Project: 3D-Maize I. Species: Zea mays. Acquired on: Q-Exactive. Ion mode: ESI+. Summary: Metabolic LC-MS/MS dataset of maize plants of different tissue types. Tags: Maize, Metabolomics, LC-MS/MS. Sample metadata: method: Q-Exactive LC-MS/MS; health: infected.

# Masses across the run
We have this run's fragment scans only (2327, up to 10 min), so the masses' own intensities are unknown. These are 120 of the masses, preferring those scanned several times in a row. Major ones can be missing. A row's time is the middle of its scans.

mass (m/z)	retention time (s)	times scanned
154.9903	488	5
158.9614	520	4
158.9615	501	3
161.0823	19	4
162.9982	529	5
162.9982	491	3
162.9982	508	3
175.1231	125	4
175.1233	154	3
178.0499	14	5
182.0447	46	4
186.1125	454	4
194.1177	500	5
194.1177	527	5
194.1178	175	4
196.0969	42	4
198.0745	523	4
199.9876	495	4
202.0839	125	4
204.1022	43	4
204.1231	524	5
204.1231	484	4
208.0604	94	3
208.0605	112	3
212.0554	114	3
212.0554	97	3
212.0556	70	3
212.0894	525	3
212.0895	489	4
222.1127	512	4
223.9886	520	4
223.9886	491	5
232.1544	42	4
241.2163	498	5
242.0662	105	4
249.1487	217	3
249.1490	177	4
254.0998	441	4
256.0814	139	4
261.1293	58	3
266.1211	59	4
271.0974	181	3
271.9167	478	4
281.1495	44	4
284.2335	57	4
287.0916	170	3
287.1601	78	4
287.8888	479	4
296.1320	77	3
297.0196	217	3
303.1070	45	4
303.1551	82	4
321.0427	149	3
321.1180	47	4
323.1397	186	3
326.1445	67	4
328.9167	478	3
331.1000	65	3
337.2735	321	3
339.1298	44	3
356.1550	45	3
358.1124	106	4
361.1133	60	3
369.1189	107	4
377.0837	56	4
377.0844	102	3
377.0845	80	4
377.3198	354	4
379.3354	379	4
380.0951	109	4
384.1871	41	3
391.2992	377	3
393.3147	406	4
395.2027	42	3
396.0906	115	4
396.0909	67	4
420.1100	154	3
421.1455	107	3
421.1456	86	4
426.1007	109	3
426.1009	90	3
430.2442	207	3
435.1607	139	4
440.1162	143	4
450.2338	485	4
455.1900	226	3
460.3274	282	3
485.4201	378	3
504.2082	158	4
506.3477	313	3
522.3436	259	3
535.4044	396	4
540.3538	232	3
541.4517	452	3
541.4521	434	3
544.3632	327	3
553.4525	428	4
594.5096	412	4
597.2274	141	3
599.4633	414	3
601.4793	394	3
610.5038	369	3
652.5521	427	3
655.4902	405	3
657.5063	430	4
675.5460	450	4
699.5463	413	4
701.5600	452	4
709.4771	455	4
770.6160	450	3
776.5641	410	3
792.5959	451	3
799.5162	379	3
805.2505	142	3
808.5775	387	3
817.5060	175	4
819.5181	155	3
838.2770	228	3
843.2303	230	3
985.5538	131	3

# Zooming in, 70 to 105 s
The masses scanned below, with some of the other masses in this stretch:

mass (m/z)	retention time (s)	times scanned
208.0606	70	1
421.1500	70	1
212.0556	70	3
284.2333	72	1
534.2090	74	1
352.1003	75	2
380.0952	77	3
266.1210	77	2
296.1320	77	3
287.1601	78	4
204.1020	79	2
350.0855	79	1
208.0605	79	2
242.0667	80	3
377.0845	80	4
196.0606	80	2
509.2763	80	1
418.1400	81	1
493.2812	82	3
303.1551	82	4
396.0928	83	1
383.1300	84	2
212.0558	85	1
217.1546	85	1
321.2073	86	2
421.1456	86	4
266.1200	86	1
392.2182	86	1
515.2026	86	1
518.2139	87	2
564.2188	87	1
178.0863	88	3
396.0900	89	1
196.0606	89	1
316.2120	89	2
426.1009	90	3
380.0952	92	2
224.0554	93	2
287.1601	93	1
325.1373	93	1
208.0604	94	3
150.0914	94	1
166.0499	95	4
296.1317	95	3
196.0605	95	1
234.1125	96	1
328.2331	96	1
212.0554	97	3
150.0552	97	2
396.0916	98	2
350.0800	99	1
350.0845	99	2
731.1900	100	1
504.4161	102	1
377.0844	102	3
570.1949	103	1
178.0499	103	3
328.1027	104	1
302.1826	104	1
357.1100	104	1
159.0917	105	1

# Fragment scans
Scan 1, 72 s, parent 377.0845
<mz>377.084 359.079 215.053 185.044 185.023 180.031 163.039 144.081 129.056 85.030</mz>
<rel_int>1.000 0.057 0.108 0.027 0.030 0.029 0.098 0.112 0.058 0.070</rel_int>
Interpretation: Composition C16H18NaO9+; not identified further.

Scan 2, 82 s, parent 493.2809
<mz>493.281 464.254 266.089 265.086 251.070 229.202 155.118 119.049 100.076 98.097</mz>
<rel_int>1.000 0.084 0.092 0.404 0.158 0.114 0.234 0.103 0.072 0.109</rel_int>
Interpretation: Tentatively O=C1C2c3cc(ccc3OC2c2ccc(O)cc2)C2CC(O)=NCCCN1CCCCNCCCN2 or a related isomer (C28H36N4O4, [M+H]+).
Chance of each structure for C28H36N4O4 [M+H]+: O=C1C2c3cc(ccc3OC2c2ccc(O)cc2)C2CC(O)=NCCCN1CCCCNCCCN2: 35%; O=C1CC2NCCCNCCCCN(CCCN1)C(=O)C=Cc1ccc(O)c(c1)Oc1ccc2cc1: 12%; O=C1CC2NCCCNCCCCN(CCCN1)C(=O)C1c3c(cccc32)OC1c1ccc(O)cc1: 11%; O=C1CC2NCCCCNCCCN(CCCN1)C(=O)C1c3cc2ccc3OC1c1ccc(O)cc1: 6%; none of these: 36%
Annotated peaks: 493.281 C28H37N4O4+ precursor; 464.254 C27H34N3O4+ (loss of CH3N); 265.086 C17H13O3+; 251.070 C16H11O3+; 229.202 C11H25N4O+; 155.118 C8H15N2O+; 119.049 C8H7O+; 100.076 C5H10NO+; 98.097 C6H12N+

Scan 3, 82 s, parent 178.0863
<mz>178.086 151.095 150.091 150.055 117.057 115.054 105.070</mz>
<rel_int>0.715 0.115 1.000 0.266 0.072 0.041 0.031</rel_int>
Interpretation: C10H12NO2+; most likely C10H11NO2 as [M+H]+. No structure assigned.
Annotated peaks: 178.086 C10H12NO2+ precursor; 150.091 C9H12NO+ (loss of CO); 150.055 C8H8NO2+ (loss of C2H4); 115.054 C9H7+ (loss of CH5NO2)

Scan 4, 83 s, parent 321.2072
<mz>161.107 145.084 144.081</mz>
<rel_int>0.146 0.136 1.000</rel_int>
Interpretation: Composition C20H25N4+; not identified further. Class: Indoles and derivatives.
Annotated peaks: 161.107 C10H13N2+; 144.081 C10H10N+

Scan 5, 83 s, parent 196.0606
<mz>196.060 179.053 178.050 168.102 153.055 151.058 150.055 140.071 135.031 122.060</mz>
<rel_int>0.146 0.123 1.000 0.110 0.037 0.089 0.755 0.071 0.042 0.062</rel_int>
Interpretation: Composition C9H10NO4+; not identified further.
Annotated peaks: 196.060 C9H10NO4+ precursor; 178.050 C9H8NO3+ (loss of H2O); 150.055 C8H8NO2+ (loss of CH2O2); 140.071 C7H10NO2+ (loss of C2O2); 122.060 C7H8NO+ (loss of C2H2O3)

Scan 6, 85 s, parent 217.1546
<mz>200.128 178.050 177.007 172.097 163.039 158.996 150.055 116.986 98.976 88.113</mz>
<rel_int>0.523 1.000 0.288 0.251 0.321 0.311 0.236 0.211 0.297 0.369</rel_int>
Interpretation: C10H21N2O3+; most likely C10H20N2O3 as [M+H]+. No structure assigned. Much of the strong signal is not assigned to this ion.

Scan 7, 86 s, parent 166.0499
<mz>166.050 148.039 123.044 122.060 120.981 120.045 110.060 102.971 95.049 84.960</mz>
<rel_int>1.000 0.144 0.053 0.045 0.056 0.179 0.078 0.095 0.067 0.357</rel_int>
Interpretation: Ion formula probably C8H8NO3+. May be an in-source fragment.

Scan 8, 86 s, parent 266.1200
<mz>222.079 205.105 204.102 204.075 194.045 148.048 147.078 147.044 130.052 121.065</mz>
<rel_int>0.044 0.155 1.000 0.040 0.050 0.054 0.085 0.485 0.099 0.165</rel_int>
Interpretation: C14H20NO2S+; most likely C14H20NO2S as [M]+. No structure assigned.
Chance of each structure for C14H20NO2S [M]+: C[S+](C)CCCNC(=O)C=Cc1ccc(O)cc1 (in silico): 24%; none of these: 76%
Annotated peaks: 204.102 C12H14NO2+ (loss of C2H6S); 147.044 C9H7O2+; 121.065 C8H9O+

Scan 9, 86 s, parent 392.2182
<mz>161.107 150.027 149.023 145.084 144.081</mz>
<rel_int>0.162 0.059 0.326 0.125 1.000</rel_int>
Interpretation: Ranked ion formulas (unconfirmed): C20H30N3O5+ 0.64. The first would be C20H29N3O5 as [M+H]+. If C20H30N3O5+: fragment formulas: 161.107 C10H13N2+, 149.023 C8H5O3+, 144.081 C10H10N+.

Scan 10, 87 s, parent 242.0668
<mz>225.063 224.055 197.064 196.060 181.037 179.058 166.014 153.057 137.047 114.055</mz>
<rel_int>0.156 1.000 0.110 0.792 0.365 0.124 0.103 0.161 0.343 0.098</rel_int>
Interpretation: C10H12NO6+; most likely C10H11NO6 as [M+H]+. No structure assigned.
Chance of each structure for C10H11NO6 [M+H]+: 2,4-Dihydroxy-7,8-dimethoxy-2H-1,4-benzoxazin-3(4H)-one, COc1ccc2c(c1OC)OC(O)C(=O)N2O: 15%; 2,4-Dihydroxy-6,7-dimethoxy-2H-1,4-benzoxazin-3(4H)-one, COc1cc2c(cc1OC)N(O)C(=O)C(O)O2: 8%; COc1cc(CC(=O)O)c([N+](=O)[O-])cc1OC: 4%; none of these: 73%
Annotated peaks: 224.055 C10H10NO5+ (loss of H2O); 196.060 C9H10NO4+ (loss of CH2O2); 181.037 C8H7NO4+•; 179.058 C9H9NO3+•; 166.014 C7H4NO4+ (loss of C3H8O2); 137.047 C7H7NO2+•; 114.055 C5H8NO2+

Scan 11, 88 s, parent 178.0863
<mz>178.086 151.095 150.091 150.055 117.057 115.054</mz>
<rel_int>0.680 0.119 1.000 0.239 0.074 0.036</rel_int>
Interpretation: C10H12NO2+; most likely C10H11NO2 as [M+H]+. No structure assigned.
Annotated peaks: 178.086 C10H12NO2+ precursor; 150.091 C9H12NO+ (loss of CO); 150.055 C8H8NO2+ (loss of C2H4)

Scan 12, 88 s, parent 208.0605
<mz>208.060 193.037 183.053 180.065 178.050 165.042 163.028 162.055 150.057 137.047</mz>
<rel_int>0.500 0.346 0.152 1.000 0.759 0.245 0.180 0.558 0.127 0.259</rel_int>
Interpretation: Composition C10H10NO4+; not identified further.
Annotated peaks: 208.060 C10H10NO4+ precursor; 193.037 C9H7NO4+•; 183.053 C8H9NO4+•; 180.065 C9H10NO3+ (loss of CO); 178.050 C9H8NO3+ (loss of CH2O); 165.042 C8H7NO3+•; 162.055 C9H8NO2+ (loss of CH2O2); 137.047 C7H7NO2+•

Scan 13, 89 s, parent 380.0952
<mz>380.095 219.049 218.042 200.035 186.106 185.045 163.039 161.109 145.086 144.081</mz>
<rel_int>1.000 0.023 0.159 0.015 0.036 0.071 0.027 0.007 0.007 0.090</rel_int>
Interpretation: C15H19NNaO9+; most likely C15H19NO9 as [M+Na]+. No structure assigned.
Chance of each structure for C15H19NO9 [M+Na]+: cyclo-dopa 5-O-glucoside, O=C(O)C1Cc2cc(OC3OC(CO)C(O)C(O)C3O)c(O)cc2N1: 13%; O=C(C=Cc1ccc(O)c(O)c1)NOC1OC(CO)C(O)C(O)C1O (in silico): 5%; none of these: 82%
Annotated peaks: 380.095 C15H19NNaO9+ precursor; 218.042 C9H9NNaO4+; 200.035 C11H6NO3+; 185.045 C8H9O5+; 163.039 C9H7O3+; 144.081 C10H10N+

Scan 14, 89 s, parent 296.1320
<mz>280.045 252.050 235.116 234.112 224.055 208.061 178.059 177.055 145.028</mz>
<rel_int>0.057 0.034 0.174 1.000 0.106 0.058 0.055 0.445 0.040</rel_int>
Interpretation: C15H22NO3S+; most likely C15H22NO3S as [M]+. No structure assigned.
Chance of each structure for C15H22NO3S [M]+: COc1cc(C=CC(=O)NCCC[S+](C)C)ccc1O (in silico): 23%; none of these: 77%
Annotated peaks: 234.112 C13H16NO3+ (loss of C2H6S); 177.055 C10H9O3+

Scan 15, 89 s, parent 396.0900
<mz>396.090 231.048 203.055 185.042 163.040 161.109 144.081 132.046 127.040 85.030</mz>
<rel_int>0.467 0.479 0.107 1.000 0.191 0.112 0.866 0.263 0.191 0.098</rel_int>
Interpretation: [M+Na]+ of C15H19NO10; probably DIMBOA + O-Hex, COc1ccc2c(c1)OC(OC1OC(CO)C(O)C(O)C1O)C(=O)N2O or a near isomer. A better scan would help confirm this.
Annotated peaks: 396.090 C15H19NNaO10+ precursor; 231.048 C7H12NaO7+; 203.055 C8H11O6+; 185.042 C6H10NaO5+; 163.040 C9H7O3+; 144.081 C10H10N+; 127.040 C6H7O3+; 85.030 C4H5O2+

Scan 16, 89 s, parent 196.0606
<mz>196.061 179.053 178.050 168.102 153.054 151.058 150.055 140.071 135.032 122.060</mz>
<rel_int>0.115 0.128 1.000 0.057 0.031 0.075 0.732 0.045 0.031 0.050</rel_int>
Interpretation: Composition C9H10NO4+; not identified further.
Annotated peaks: 196.061 C9H10NO4+ precursor; 178.050 C9H8NO3+ (loss of H2O); 150.055 C8H8NO2+ (loss of CH2O2); 140.071 C7H10NO2+ (loss of C2O2); 122.060 C7H8NO+ (loss of C2H2O3)

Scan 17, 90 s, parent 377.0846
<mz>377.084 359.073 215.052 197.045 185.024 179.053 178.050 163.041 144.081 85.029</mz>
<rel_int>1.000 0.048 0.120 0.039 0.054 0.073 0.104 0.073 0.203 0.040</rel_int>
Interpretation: Composition C16H18NaO9+; not identified further.

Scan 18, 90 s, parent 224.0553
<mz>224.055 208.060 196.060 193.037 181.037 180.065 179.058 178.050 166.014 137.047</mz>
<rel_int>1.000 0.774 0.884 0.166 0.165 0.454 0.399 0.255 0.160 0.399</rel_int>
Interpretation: Ion formula probably C10H10NO5+.
Annotated peaks: 224.055 C10H10NO5+ precursor; 196.060 C9H10NO4+ (loss of CO); 193.037 C9H7NO4+•; 181.037 C8H7NO4+•; 180.065 C9H10NO3+ (loss of CO2); 179.058 C9H9NO3+•; 178.050 C9H8NO3+ (loss of CH2O2); 166.014 C7H4NO4+ (loss of C3H6O); 137.047 C7H7NO2+•

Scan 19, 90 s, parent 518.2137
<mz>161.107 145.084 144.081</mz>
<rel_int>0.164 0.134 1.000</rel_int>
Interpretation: Fragments with one fitting formula: 161.107 C10H13N2+, 144.081 C10H10N+.

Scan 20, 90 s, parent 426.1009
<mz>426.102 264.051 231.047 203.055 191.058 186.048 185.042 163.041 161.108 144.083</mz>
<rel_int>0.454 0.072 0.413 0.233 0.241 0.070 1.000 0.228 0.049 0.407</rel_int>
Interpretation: C16H21NNaO11+; most likely C16H21NO11 as [M+Na]+. No structure assigned. A better scan would help confirm this.
Chance of each structure for C16H21NO11 [M+Na]+: COc1ccc2c(c1OC)OC(OC1OC(CO)C(O)C(O)C1O)C(=O)N2O: 42%; COc1ccc2c(c1)OC(O)(C1(O)C(O)OC(CO)C(O)C1O)C(=O)N2OC: 4%; COc1cc2c(cc1OC)N(O)C(=O)C(OC1OC(CO)C(O)C(O)C1O)O2 (in silico): 3%; COc1c(CO)ccc2c1OC(OC1OC(CO)C(O)C(O)C1O)C(=O)N2O: 3%; none of these: 48%
Annotated peaks: 426.102 C16H21NNaO11+ precursor; 264.051 C12H10NO6+; 231.047 C7H12NaO7+; 203.055 C8H11O6+; 191.058 C10H9NO3+•; 185.042 C6H10NaO5+

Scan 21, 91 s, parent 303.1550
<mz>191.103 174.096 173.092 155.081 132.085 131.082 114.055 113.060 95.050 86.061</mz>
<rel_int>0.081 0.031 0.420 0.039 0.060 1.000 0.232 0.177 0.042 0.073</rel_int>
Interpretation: [M+H]+ of C13H22N2O6; best candidate, uncertain: CC(=O)NC(CCCN(O)C(=O)C=C(C)CCO)C(=O)O.
Chance of each structure for C13H22N2O6 [M+H]+: CC(=O)NC(CCCN(O)C(=O)C=C(C)CCO)C(=O)O: 58%; none of these: 42%
Annotated peaks: 191.103 C7H15N2O4+; 173.092 C7H13N2O3+; 131.082 C5H11N2O2+; 114.055 C5H8NO2+; 113.060 C6H9O2+; 95.050 C6H7O+; 86.061 C4H8NO+

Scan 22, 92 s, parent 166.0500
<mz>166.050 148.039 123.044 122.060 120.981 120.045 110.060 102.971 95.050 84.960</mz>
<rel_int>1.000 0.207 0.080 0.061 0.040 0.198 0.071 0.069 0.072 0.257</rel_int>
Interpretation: Ion formula probably C8H8NO3+. May be an in-source fragment.
Annotated peaks: 166.050 C8H8NO3+ precursor; 148.039 C8H6NO2+ (loss of H2O); 123.044 C7H7O2+ (loss of HNCO); 122.060 C7H8NO+ (loss of CO2); 120.045 C7H6NO+ (loss of CH2O2); 110.060 C6H8NO+ (loss of C2O2); 95.050 C6H7O+ (loss of C2HNO2)

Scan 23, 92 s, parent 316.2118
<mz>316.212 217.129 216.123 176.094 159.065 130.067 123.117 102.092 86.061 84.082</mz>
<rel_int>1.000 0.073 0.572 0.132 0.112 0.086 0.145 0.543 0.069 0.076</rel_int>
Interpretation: Tentatively COC(=O)CCC(=O)OCCN1C(C)(C)CC(O)CC1(C)C or a related isomer (C16H29NO5, [M+H]+). A better scan would help confirm this.
Chance of each structure for C16H29NO5 [M+H]+: COC(=O)CCC(=O)OCCN1C(C)(C)CC(O)CC1(C)C: 29%; C=C(CC(=O)OC)OOCCN1C(C)(C)CC(O)CC1(C)C: 6%; COC(=O)CCC(=O)OCCN1C(C)(C)CCC(O)C1(C)C: 4%; COC(=O)CCC(=O)OC1CC(C)(C)N(CCO)C(C)(C)C1 (in silico): 3%; none of these: 58%
Annotated peaks: 316.212 C16H30NO5+ precursor; 216.123 C10H18NO4+; 159.065 C7H11O4+; 123.117 C9H15+; 102.092 C5H12NO+

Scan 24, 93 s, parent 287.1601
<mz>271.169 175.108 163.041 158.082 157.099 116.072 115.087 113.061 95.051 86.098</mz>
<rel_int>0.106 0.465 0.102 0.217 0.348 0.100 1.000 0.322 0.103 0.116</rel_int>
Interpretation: Ion formula probably C13H23N2O5+. This spectrum alone may not be enough to confirm it.
Annotated peaks: 175.108 C7H15N2O3+; 158.082 C7H12NO3+; 115.087 C5H11N2O+

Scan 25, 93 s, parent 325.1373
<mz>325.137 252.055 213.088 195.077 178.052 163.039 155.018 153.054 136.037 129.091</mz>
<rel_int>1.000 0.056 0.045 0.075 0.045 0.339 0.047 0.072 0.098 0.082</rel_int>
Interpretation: [M+Na]+ of C13H22N2O6; best candidate, uncertain: CC(=O)NC(CCCN(O)C(=O)C=C(C)CCO)C(=O)O. This ion alone may not settle the call.
Annotated peaks: 325.137 C13H22N2NaO6+ precursor; 195.077 C9H11N2O3+; 163.039 C9H7O3+; 153.054 C8H9O3+; 136.037 C5H7NNaO2+; 129.091 C7H13O2+

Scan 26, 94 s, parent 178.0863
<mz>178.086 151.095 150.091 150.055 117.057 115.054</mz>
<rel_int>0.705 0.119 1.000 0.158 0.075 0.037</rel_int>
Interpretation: C10H12NO2+; most likely C10H11NO2 as [M+H]+. No structure assigned.
Annotated peaks: 178.086 C10H12NO2+ precursor; 150.091 C9H12NO+ (loss of CO); 150.055 C8H8NO2+ (loss of C2H4)

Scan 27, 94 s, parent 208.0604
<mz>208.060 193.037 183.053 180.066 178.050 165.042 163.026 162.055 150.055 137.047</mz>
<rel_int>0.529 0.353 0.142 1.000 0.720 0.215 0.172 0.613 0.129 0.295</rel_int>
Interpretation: Composition C10H10NO4+; not identified further.
Annotated peaks: 208.060 C10H10NO4+ precursor; 193.037 C9H7NO4+•; 183.053 C8H9NO4+•; 180.066 C9H10NO3+ (loss of CO); 178.050 C9H8NO3+ (loss of CH2O); 165.042 C8H7NO3+•; 163.026 C8H5NO3+•; 162.055 C9H8NO2+ (loss of CH2O2); 150.055 C8H8NO2+ (loss of C2H2O2); 137.047 C7H7NO2+•

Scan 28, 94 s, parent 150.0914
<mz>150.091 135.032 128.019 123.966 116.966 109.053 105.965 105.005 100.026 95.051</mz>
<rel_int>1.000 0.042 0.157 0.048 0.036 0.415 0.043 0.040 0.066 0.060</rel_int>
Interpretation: C9H12NO+; most likely C9H11NO as [M+H]+. No structure assigned.

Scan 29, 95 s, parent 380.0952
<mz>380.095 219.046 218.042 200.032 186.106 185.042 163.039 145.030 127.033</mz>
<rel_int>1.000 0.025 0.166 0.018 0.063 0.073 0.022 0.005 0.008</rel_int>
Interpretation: C15H19NNaO9+; most likely C15H19NO9 as [M+Na]+. No structure assigned.
Chance of each structure for C15H19NO9 [M+Na]+: cyclo-dopa 5-O-glucoside, O=C(O)C1Cc2cc(OC3OC(CO)C(O)C(O)C3O)c(O)cc2N1: 13%; O=C(C=Cc1ccc(O)c(O)c1)NOC1OC(CO)C(O)C(O)C1O (in silico): 5%; none of these: 82%
Annotated peaks: 380.095 C15H19NNaO9+ precursor; 218.042 C9H9NNaO4+; 200.032 C9H7NNaO3+; 185.042 C6H10NaO5+; 163.039 C9H7O3+

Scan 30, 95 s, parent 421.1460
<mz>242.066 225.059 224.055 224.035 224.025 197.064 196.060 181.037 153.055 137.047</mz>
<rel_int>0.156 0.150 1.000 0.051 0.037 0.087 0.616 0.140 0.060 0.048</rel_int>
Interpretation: Elutes with scan 20, and together they fit one molecule, C16H21NO11, as [M+Na]+ there and [M+NH4]+ here. [M+NH4]+ of C16H21NO11; probably COc1ccc2c(c1OC)OC(OC1OC(CO)C(O)C(O)C1O)C(=O)N2O or a near isomer.
Annotated peaks: 242.066 C10H12NO6+; 224.055 C10H10NO5+; 196.060 C9H10NO4+; 181.037 C8H7NO4+•; 153.055 C8H9O3+

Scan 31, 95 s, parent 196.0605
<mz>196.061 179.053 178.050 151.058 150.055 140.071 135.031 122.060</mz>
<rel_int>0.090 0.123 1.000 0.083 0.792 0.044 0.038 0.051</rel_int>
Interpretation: Composition C9H10NO4+; not identified further.
Annotated peaks: 196.061 C9H10NO4+ precursor; 178.050 C9H8NO3+ (loss of H2O); 150.055 C8H8NO2+ (loss of CH2O2); 140.071 C7H10NO2+ (loss of C2O2); 122.060 C7H8NO+ (loss of C2H2O3)

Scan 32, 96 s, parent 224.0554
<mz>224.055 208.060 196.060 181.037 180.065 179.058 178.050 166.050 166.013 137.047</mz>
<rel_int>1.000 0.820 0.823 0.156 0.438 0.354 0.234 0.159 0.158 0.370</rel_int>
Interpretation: Composition C10H10NO5+; not identified further.
Annotated peaks: 224.055 C10H10NO5+ precursor; 196.060 C9H10NO4+ (loss of CO); 181.037 C8H7NO4+•; 180.065 C9H10NO3+ (loss of CO2); 179.058 C9H9NO3+•; 178.050 C9H8NO3+ (loss of CH2O2); 166.050 C8H8NO3+ (loss of C2H2O2); 166.013 C7H4NO4+ (loss of C3H6O); 137.047 C7H7NO2+•

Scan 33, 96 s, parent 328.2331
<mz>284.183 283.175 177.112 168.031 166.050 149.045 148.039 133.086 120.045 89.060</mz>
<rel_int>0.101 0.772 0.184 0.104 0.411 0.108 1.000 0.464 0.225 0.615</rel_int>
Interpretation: Ion formula probably C14H34NO7+. Class: Organooxygen compounds. A better scan would help confirm this.
Annotated peaks: 283.175 C12H27O7+ (loss of C2H7N); 177.112 C8H17O4+; 133.086 C6H13O3+; 89.060 C4H9O2+

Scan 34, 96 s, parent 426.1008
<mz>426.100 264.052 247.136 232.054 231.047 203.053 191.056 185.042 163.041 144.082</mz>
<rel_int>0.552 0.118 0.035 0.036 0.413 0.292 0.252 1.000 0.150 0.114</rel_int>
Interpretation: Comes out with scan 30, and together they fit one molecule, C16H21NO11, as [M+NH4]+ there and [M+Na]+ here. The ion is then C16H21NNaO11+.
Chance of each structure for C16H21NO11 [M+Na]+: COc1ccc2c(c1OC)OC(OC1OC(CO)C(O)C(O)C1O)C(=O)N2O: 42%; COc1ccc2c(c1)OC(O)(C1(O)C(O)OC(CO)C(O)C1O)C(=O)N2OC: 4%; COc1cc2c(cc1OC)N(O)C(=O)C(OC1OC(CO)C(O)C(O)C1O)O2 (in silico): 3%; COc1c(CO)ccc2c1OC(OC1OC(CO)C(O)C(O)C1O)C(=O)N2O: 3%; none of these: 48%
Annotated peaks: 426.100 C16H21NNaO11+ precursor; 264.052 C12H10NO6+; 231.047 C7H12NaO7+; 203.053 C6H12NaO6+; 191.056 C7H11O6+; 185.042 C6H10NaO5+

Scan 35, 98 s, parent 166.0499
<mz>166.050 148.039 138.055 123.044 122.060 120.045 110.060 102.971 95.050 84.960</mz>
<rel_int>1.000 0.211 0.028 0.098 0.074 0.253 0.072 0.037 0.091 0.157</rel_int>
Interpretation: Composition C8H8NO3+; not identified further. May be an in-source fragment.
Annotated peaks: 166.050 C8H8NO3+ precursor; 148.039 C8H6NO2+ (loss of H2O); 138.055 C7H8NO2+ (loss of CO); 123.044 C7H7O2+ (loss of HNCO); 122.060 C7H8NO+ (loss of CO2); 120.045 C7H6NO+ (loss of CH2O2); 110.060 C6H8NO+ (loss of C2O2); 95.050 C6H7O+ (loss of C2HNO2)

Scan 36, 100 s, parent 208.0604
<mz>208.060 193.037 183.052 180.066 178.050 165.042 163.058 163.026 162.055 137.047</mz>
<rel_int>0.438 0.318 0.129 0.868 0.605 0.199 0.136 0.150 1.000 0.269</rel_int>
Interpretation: Composition C10H10NO4+; not identified further.
Annotated peaks: 208.060 C10H10NO4+ precursor; 193.037 C9H7NO4+•; 183.052 C8H9NO4+•; 180.066 C9H10NO3+ (loss of CO); 178.050 C9H8NO3+ (loss of CH2O); 165.042 C8H7NO3+•; 163.026 C8H5NO3+•; 162.055 C9H8NO2+ (loss of CH2O2); 137.047 C7H7NO2+•

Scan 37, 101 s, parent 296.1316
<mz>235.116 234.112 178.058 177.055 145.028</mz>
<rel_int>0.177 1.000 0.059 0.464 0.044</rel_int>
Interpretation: C15H22NO3S+; most likely C15H22NO3S as [M]+. No structure assigned.
Chance of each structure for C15H22NO3S [M]+: COc1cc(C=CC(=O)NCCC[S+](C)C)ccc1O (in silico): 23%; none of these: 77%
Annotated peaks: 234.112 C13H16NO3+ (loss of C2H6S); 177.055 C10H9O3+; 145.028 C9H5O2+

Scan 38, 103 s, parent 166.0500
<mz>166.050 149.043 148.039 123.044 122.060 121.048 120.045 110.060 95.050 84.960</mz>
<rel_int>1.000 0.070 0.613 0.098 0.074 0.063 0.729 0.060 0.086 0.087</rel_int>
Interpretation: Ion formula probably C8H8NO3+. May be an in-source fragment.
Annotated peaks: 166.050 C8H8NO3+ precursor; 148.039 C8H6NO2+ (loss of H2O); 123.044 C7H7O2+ (loss of HNCO); 122.060 C7H8NO+ (loss of CO2); 120.045 C7H6NO+ (loss of CH2O2); 110.060 C6H8NO+ (loss of C2O2); 95.050 C6H7O+ (loss of C2HNO2)

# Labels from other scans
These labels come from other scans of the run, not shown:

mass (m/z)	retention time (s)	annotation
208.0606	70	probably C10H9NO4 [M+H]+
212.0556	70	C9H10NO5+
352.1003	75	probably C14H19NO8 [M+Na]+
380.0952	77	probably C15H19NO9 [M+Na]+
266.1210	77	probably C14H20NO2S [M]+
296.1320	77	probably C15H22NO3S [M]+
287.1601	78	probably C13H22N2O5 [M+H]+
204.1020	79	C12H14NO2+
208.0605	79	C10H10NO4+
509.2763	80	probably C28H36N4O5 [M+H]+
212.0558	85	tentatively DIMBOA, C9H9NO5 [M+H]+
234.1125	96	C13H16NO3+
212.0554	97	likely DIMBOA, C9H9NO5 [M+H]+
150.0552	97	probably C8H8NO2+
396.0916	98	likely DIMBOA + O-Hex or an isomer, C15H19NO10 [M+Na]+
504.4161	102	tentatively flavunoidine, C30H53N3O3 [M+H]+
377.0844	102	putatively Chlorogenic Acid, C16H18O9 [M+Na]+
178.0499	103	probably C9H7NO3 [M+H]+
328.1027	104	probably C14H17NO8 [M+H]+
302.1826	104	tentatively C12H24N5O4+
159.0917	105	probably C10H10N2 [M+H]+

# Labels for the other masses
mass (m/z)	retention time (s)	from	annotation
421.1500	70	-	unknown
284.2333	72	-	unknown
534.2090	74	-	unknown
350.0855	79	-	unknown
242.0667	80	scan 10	probably C10H11NO6 [M+H]+
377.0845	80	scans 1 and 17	probably C16H18NaO9+
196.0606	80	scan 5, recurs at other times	C9H10NO4+ (perhaps background, or a peak's tail)
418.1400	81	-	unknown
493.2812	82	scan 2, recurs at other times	tentatively O=C1C2c3cc(ccc3OC2c2ccc(O)cc2)C2CC(O)=NCCCN1CCCCNCCCN2 or an isomer, C28H36N4O4 [M+H]+ (perhaps background, or a peak's tail)
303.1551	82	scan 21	tentatively CC(=O)NC(CCCN(O)C(=O)C=C(C)CCO)C(=O)O, C13H22N2O6 [M+H]+
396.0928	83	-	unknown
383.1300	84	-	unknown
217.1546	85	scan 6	probably C10H20N2O3 [M+H]+ (the spectrum may be mixed)
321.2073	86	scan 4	C20H25N4+
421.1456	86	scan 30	likely COc1ccc2c(c1OC)OC(OC1OC(CO)C(O)C(O)C1O)C(=O)N2O or an isomer, C16H21NO11 [M+NH4]+
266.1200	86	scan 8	probably C14H20NO2S [M]+
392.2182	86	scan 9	unknown
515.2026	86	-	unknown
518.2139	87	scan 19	unknown
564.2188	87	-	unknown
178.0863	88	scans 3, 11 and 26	probably C10H11NO2 [M+H]+
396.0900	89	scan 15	likely DIMBOA + O-Hex or an isomer, C15H19NO10 [M+Na]+
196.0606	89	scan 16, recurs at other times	C9H10NO4+ (perhaps background, or a peak's tail)
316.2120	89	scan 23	tentatively COC(=O)CCC(=O)OCCN1C(C)(C)CC(O)CC1(C)C or an isomer, C16H29NO5 [M+H]+, usually a lab contaminant
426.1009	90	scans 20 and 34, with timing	probably [M+Na]+ of the molecule that gives 421.1456 (C16H21NO11)
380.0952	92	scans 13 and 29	probably C15H19NO9 [M+Na]+
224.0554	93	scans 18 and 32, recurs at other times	tentatively C10H10NO5+ (perhaps background, or a peak's tail)
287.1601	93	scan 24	tentatively C13H23N2O5+
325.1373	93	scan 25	tentatively CC(=O)NC(CCCN(O)C(=O)C=C(C)CCO)C(=O)O, C13H22N2O6 [M+Na]+
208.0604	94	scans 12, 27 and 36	C10H10NO4+
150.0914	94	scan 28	probably C9H11NO [M+H]+
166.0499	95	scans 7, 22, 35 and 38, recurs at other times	tentatively C8H8NO3+ (perhaps background, or a peak's tail)
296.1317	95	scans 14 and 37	probably C15H22NO3S [M]+
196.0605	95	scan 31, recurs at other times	C9H10NO4+ (perhaps background, or a peak's tail)
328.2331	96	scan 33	tentatively C14H34NO7+
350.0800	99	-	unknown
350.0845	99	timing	probably [M+Na]+ of the molecule that gives 328.1027 (C14H17NO8)
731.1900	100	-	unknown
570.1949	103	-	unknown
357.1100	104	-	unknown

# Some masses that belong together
- At 86 s, 2 masses probably come from one molecule, likely COc1ccc2c(c1OC)OC(OC1OC(CO)C(O)C(O)C1O)C(=O)N2O or an isomer (C16H21NO11): 421.1456 [M+NH4]+ and 426.1009 [M+Na]+.
- At 104 s, 2 masses probably come from one molecule, C14H17NO8: 328.1027 [M+H]+ and 350.0845 [M+Na]+.